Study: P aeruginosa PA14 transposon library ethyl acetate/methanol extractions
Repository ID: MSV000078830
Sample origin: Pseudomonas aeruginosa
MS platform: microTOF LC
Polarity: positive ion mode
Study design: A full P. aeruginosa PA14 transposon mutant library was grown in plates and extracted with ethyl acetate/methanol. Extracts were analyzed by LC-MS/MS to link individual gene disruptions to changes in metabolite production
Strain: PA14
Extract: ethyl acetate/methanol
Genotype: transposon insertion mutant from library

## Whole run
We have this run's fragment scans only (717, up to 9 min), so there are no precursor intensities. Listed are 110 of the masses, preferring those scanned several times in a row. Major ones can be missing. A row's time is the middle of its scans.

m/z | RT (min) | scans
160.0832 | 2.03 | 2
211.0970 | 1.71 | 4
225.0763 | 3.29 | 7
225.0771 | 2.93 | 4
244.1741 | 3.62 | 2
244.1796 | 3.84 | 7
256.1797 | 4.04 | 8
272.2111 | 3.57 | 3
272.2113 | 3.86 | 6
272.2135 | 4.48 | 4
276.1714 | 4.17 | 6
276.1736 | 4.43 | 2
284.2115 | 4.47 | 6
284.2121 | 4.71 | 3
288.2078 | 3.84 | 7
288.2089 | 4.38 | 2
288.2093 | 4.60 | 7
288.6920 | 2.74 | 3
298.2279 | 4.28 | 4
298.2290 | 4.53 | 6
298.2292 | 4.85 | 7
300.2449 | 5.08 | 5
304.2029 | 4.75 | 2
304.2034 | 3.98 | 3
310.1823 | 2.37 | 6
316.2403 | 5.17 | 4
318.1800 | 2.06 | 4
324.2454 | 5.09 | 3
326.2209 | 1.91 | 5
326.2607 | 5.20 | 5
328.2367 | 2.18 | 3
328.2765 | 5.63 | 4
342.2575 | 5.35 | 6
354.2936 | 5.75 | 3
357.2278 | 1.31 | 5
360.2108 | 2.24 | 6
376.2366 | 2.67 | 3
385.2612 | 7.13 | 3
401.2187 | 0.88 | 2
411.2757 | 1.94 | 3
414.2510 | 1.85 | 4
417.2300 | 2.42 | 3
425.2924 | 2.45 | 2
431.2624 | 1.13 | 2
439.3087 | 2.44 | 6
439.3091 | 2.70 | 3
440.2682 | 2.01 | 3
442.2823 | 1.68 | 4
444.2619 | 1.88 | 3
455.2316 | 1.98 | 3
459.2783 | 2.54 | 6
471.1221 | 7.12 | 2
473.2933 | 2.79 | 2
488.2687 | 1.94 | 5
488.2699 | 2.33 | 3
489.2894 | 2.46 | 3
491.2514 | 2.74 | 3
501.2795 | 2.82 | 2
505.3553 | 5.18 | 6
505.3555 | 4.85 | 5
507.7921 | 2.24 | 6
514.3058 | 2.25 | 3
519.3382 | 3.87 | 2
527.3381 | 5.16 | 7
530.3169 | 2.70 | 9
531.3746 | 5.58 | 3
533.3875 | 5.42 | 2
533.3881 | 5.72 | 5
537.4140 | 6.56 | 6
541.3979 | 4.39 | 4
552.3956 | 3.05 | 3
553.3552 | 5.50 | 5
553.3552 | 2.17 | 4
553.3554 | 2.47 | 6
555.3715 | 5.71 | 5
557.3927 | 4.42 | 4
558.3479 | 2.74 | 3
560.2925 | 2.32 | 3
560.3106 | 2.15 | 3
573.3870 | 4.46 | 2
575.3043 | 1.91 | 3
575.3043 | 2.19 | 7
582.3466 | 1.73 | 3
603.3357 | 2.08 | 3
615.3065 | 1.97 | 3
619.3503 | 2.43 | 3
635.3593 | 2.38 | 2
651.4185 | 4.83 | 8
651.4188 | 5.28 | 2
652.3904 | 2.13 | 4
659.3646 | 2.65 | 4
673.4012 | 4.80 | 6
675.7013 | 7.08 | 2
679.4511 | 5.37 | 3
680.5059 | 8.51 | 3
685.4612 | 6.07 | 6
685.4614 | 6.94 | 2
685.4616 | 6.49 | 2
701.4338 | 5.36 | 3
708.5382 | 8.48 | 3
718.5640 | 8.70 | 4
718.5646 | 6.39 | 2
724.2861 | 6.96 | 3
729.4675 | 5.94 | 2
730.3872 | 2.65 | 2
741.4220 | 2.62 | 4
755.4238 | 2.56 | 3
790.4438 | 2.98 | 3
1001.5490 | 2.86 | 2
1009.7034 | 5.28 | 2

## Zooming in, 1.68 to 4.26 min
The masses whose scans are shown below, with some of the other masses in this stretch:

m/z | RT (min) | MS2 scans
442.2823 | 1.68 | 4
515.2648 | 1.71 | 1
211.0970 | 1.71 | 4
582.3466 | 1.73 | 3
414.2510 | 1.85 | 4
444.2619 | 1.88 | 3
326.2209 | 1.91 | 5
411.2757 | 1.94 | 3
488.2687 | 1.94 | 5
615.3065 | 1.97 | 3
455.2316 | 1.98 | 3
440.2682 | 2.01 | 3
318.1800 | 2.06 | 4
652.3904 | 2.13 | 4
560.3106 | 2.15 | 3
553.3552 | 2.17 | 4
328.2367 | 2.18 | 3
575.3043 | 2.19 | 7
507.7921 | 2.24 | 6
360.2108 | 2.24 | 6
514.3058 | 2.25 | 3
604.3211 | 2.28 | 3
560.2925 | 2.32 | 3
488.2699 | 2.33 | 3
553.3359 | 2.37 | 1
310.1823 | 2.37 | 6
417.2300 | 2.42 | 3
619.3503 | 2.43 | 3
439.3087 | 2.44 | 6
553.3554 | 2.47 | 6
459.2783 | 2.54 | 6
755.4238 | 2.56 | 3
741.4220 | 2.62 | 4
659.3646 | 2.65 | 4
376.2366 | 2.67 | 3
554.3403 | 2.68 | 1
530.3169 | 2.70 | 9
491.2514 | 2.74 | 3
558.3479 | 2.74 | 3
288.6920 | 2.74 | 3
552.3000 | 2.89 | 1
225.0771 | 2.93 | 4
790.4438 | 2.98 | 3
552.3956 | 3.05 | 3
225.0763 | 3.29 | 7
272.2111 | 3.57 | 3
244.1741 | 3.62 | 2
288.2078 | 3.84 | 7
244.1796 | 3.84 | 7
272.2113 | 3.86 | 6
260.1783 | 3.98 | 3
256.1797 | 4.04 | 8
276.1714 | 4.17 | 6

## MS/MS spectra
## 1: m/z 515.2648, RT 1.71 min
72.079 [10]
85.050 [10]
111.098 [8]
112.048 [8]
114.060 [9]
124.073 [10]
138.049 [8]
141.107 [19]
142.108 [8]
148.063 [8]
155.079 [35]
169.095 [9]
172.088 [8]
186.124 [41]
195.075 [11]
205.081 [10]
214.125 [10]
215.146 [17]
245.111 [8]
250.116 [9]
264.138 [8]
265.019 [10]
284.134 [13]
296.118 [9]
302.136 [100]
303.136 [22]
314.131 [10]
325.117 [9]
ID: Ion formula probably C27H39N4O4S+. A better scan would help confirm this. (p = 0.65).
Ranked candidates for C27H38N4O4S [M+H]+: Cc1ncsc1-c1ccc(CNC(=O)C2CCCN2C(=O)C(NC(=O)OC(C)(C)C)C(C)(C)C)cc1 (20%); none of these (80%)
Fragment ions: 72.079 C4H10N+; 186.124 C8H16N3O2+; 195.075 C9H11N2O3+; 205.081 C11H13N2S+; 215.146 C12H23OS+; 245.111 C14H17N2S+; 250.116 C12H16N3O3+; 314.131 C17H20N3OS+; 325.117 C18H17N2O4+

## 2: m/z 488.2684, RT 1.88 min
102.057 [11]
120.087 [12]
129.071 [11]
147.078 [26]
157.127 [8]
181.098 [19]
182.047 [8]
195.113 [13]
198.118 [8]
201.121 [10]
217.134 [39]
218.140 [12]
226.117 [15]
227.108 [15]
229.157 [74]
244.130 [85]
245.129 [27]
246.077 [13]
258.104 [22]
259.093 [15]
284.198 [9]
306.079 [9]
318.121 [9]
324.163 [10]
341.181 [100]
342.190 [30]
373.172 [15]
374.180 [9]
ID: Ion formula probably C21H38N5O8+. This spectrum alone may not be enough to confirm it. (p = 0.58).
Fragment ions: 102.057 C4H8NO2+; 129.071 C10H9+; 181.098 C9H13N2O2+; 195.113 C10H15N2O2+; 217.134 C13H17N2O+; 227.108 C15H15O2+; 244.130 C10H18N3O4+; 245.129 C14H17N2O2+; 259.093 C10H15N2O6+; 318.121 C13H20NO8+; 341.181 C15H25N4O5+

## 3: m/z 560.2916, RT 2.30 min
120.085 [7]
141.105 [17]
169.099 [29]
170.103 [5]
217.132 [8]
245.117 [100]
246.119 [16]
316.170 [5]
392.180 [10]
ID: Likely formula C24H41N5O10 ([M+H]+, ion C24H42N5O10+). (p = 0.84). Class: Polypeptides. A better scan would help confirm this.
Ranked candidates for C24H41N5O10 [M+H]+: CCC(C)C(NC(=O)C(CCC(=O)O)NC(=O)C(N)C(C)O)C(=O)N1CCCC1C(=O)NC(C(=O)O)C(C)O (in silico) (10%); CC(C)CC(NC(=O)C(CCC(=O)O)NC(=O)C(N)C(C)O)C(=O)N1CCCC1C(=O)NC(C(=O)O)C(C)O (in silico) (6%); none of these (84%)
Fragment ions: 169.099 C8H13N2O2+; 245.117 C15H17O3+; 316.170 C10H26N3O8+; 392.180 C14H26N5O8+

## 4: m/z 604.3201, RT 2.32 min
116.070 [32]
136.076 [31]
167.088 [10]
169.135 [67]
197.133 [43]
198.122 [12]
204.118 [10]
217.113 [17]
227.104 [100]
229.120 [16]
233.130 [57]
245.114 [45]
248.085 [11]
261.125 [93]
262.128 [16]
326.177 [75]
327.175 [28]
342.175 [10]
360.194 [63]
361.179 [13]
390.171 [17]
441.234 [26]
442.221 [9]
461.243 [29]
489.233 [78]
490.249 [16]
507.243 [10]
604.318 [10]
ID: Ion formula probably C29H43N6O8+. The selected precursor is its M+1 isotope peak. (p = 0.58)

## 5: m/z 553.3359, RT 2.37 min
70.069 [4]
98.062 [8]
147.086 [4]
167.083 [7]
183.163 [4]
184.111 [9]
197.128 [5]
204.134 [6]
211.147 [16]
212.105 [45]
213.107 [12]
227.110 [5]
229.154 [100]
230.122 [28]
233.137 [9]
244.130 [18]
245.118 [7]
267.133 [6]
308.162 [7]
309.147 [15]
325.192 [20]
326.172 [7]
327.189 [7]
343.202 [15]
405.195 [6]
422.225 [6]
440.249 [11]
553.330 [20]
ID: Likely formula C26H44N6O7 ([M+H]+, ion C26H45N6O7+). A better scan would help confirm this. (p = 0.82).
Fragment ions: 147.086 C4H11N4O2+; 167.083 C8H11N2O2+; 184.111 C13H14N+; 197.128 C10H17N2O2+; 204.134 C8H18N3O3+; 211.147 C16H19+; 229.154 C11H21N2O3+; 230.122 C8H16N5O3+; 244.130 C10H18N3O4+; 308.162 C15H22N3O4+; 309.147 C15H21N2O5+; 326.172 C15H24N3O5+; 405.195 C22H29O7+; 422.225 C21H32N3O6+; 440.249 C20H34N5O6+; 553.330 precursor

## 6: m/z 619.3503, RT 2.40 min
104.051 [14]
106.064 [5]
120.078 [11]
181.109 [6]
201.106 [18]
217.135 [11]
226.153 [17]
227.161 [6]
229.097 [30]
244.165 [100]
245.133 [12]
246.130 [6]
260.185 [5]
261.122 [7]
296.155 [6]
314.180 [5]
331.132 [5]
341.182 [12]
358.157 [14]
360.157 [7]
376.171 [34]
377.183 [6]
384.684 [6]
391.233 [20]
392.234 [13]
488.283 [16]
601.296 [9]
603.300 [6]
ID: Ion formula probably C30H47N6O8+. This spectrum alone may not be enough to confirm it. (p = 0.62).
Fragment ions: 104.051 C7H6N+; 106.064 C7H8N+; 217.135 C13H17N2O+; 227.161 C9H19N6O+; 229.097 C13H13N2O2+; 244.165 C11H22N3O3+; 246.130 C18H16N+; 296.155 C9H22N5O6+; 358.157 C15H24N3O7+; 360.157 C18H22N3O5+; 377.183 C18H25N4O5+; 488.283 C25H38N5O5+

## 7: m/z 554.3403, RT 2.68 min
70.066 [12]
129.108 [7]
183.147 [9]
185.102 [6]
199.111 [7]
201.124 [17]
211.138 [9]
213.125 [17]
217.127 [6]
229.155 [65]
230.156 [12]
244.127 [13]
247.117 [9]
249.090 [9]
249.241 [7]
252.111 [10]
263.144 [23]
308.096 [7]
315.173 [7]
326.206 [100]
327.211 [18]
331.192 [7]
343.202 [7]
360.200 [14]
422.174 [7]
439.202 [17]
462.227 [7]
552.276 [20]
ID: Likely formula C26H44N6O7 ([M+H]+, ion C26H45N6O7+). The selected precursor is its M+1 isotope peak. (p = 0.72)

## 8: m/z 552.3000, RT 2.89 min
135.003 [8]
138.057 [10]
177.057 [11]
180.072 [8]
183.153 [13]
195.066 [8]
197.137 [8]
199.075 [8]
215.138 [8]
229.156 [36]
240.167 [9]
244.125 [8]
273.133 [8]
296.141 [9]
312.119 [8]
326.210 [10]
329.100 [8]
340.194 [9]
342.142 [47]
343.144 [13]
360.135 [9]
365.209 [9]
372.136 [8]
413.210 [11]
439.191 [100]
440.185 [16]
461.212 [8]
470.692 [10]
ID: Ion formula probably C26H42N5O8+. This spectrum alone may not be enough to confirm it. (p = 0.67).
Fragment ions: 135.003 C2H3N2O5+; 138.057 C7H8NO2+; 199.075 C13H11O2+; 215.138 C10H19N2O3+; 229.156 C11H21N2O3+; 240.167 C7H22N5O4+; 244.125 C5H18N5O6+; 312.119 C13H18N3O6+; 329.100 C13H17N2O8+; 342.142 C13H20N5O6+; 372.136 C15H22N3O8+; 413.210 C23H29N2O5+

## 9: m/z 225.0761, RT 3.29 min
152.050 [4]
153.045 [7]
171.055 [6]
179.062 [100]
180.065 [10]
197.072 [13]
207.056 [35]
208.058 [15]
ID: Ion formula probably C12H9N4O+.

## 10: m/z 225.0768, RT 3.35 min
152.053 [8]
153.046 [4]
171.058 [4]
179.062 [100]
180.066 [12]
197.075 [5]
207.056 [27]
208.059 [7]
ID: Ion formula probably C12H9N4O+. Much of the strong signal is not assigned to this ion.

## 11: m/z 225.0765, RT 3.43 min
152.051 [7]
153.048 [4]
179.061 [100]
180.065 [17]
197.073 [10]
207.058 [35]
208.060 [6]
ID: Ion formula probably C12H9N4O+.

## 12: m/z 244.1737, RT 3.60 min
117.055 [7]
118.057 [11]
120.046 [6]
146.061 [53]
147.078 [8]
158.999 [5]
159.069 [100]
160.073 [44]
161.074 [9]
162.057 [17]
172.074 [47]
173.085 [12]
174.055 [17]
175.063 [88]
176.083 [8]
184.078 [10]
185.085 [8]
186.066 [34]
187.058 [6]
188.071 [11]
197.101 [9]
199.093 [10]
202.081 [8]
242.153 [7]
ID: Likely formula C16H21NO ([M+H]+, ion C16H22NO+).

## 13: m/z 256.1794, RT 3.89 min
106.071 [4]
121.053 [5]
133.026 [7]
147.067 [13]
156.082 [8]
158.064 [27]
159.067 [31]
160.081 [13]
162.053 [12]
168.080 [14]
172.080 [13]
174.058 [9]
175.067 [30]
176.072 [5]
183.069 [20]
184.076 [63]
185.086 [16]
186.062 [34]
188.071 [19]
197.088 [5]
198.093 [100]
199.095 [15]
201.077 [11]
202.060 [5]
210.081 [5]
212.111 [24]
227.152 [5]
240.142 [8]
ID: Probably not a sample metabolite as such: magnesium adduct ion, MgC13H25N2Na+. (p = 0.52)

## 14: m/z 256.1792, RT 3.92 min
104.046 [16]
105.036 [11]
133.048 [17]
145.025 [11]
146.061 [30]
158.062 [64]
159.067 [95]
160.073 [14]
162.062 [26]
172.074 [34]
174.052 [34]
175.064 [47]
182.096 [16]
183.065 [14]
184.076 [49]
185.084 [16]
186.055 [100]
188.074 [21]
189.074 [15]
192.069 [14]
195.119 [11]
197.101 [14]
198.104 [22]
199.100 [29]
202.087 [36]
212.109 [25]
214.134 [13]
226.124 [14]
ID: Probably not a sample metabolite as such: calcium adduct ion, CaC12H28N2O+. A better scan would help confirm this. (p = 0.63)

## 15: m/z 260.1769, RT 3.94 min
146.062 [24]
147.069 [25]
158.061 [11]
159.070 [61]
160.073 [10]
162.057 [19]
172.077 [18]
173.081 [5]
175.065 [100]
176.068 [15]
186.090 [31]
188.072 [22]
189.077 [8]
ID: Ion formula probably C15H22N3O+. This spectrum alone may not be enough to confirm it. (p = 0.62).
Ranked candidates for C15H21N3O [M+H]+: NC(=O)CCCCCCCc1nc2ccccc2[nH]1 (in silico) (10%); none of these (90%)
Fragment ions: 146.062 C9H8NO+; 158.061 C10H8NO+; 172.077 C11H10NO+; 186.090 C12H12NO+

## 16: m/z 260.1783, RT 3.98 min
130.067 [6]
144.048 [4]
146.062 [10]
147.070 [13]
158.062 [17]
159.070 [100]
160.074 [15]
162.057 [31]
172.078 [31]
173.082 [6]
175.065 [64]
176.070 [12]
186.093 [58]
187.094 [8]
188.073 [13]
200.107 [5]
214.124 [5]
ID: Ion formula probably C15H22N3O+. This spectrum alone may not be enough to confirm it.

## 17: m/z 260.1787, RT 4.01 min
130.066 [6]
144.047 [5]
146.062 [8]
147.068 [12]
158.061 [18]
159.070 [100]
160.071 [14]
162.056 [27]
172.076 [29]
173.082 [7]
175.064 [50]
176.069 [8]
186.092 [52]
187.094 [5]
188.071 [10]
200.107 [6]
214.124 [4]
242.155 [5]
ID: Ion formula probably C15H22N3O+. This spectrum alone may not be enough to confirm it.

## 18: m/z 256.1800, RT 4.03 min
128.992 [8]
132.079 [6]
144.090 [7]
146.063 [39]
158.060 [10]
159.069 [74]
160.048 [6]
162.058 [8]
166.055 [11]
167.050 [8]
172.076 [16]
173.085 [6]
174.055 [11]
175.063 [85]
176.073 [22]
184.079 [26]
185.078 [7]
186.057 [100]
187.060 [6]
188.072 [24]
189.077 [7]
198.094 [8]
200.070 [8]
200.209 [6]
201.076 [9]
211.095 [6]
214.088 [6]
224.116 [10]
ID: Probably not a sample metabolite as such: calcium adduct ion, CaC12H28N2O+. A better scan would help confirm this. (p = 0.72)

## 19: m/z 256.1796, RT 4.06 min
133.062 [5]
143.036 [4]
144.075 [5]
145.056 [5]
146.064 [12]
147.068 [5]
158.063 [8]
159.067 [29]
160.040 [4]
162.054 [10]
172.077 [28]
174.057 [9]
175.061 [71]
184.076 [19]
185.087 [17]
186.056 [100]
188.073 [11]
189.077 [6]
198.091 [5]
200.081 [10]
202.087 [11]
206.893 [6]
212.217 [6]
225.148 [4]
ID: Probably not a sample metabolite as such: calcium adduct ion, CaC12H28N2O+. A better scan would help confirm this. (p = 0.52)

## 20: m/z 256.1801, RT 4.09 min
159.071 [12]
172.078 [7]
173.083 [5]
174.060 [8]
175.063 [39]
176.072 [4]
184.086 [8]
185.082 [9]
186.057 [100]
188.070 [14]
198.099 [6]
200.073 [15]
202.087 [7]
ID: Probably not a sample metabolite as such: calcium adduct ion, CaC12H28N2O+. A better scan would help confirm this. (p = 0.66)

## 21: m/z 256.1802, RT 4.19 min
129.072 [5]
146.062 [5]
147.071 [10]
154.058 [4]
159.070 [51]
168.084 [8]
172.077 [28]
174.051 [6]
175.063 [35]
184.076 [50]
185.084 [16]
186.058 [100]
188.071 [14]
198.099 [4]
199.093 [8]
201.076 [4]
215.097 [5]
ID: Probably not a sample metabolite as such: calcium adduct ion, CaC12H28N2O+. A better scan would help confirm this. (p = 0.70)

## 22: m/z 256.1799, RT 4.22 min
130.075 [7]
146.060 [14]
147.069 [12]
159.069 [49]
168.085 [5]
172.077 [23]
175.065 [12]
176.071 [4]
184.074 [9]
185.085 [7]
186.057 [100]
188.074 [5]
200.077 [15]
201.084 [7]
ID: Probably not a sample metabolite as such: calcium adduct ion, CaC12H28N2O+. A better scan would help confirm this. (p = 0.65)

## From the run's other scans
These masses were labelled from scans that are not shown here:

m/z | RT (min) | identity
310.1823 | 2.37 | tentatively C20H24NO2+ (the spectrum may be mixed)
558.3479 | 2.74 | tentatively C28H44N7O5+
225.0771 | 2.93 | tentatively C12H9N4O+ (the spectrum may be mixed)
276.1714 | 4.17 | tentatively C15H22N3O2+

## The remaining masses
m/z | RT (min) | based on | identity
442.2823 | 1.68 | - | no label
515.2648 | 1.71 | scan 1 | tentatively C27H39N4O4S+
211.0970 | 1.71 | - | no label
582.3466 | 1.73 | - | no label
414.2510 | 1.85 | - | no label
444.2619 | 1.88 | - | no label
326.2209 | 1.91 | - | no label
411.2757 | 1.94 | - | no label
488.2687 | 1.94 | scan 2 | tentatively C21H38N5O8+
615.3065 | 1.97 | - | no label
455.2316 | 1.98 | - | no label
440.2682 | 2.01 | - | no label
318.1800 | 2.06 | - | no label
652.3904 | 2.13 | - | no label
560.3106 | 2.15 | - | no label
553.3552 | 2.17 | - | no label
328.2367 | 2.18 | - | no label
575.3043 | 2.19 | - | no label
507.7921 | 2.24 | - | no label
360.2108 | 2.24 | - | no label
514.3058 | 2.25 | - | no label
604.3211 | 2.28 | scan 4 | perhaps an isotope peak of C29H43N6O8+
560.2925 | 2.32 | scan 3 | probably C24H41N5O10 [M+H]+
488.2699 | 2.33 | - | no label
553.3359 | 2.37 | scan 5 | probably C26H44N6O7 [M+H]+
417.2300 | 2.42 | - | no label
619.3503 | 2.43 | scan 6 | tentatively C30H47N6O8+
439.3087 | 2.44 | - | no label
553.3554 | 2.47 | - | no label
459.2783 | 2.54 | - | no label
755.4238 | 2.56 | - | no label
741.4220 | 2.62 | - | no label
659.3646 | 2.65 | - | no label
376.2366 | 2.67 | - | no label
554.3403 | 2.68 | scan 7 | perhaps an isotope peak of C26H45N6O7+
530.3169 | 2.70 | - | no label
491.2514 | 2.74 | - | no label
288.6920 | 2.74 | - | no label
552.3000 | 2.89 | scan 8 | tentatively C26H42N5O8+
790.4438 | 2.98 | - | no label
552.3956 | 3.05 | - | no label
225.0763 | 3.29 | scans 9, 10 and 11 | tentatively C12H9N4O+
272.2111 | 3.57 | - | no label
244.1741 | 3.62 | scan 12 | probably C16H21NO [M+H]+
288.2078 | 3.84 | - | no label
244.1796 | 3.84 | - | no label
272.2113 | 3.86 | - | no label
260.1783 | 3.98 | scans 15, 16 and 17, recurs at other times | tentatively C15H22N3O+ (perhaps background, or a peak's tail)
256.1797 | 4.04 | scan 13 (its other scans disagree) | probably a magnesium adduct ion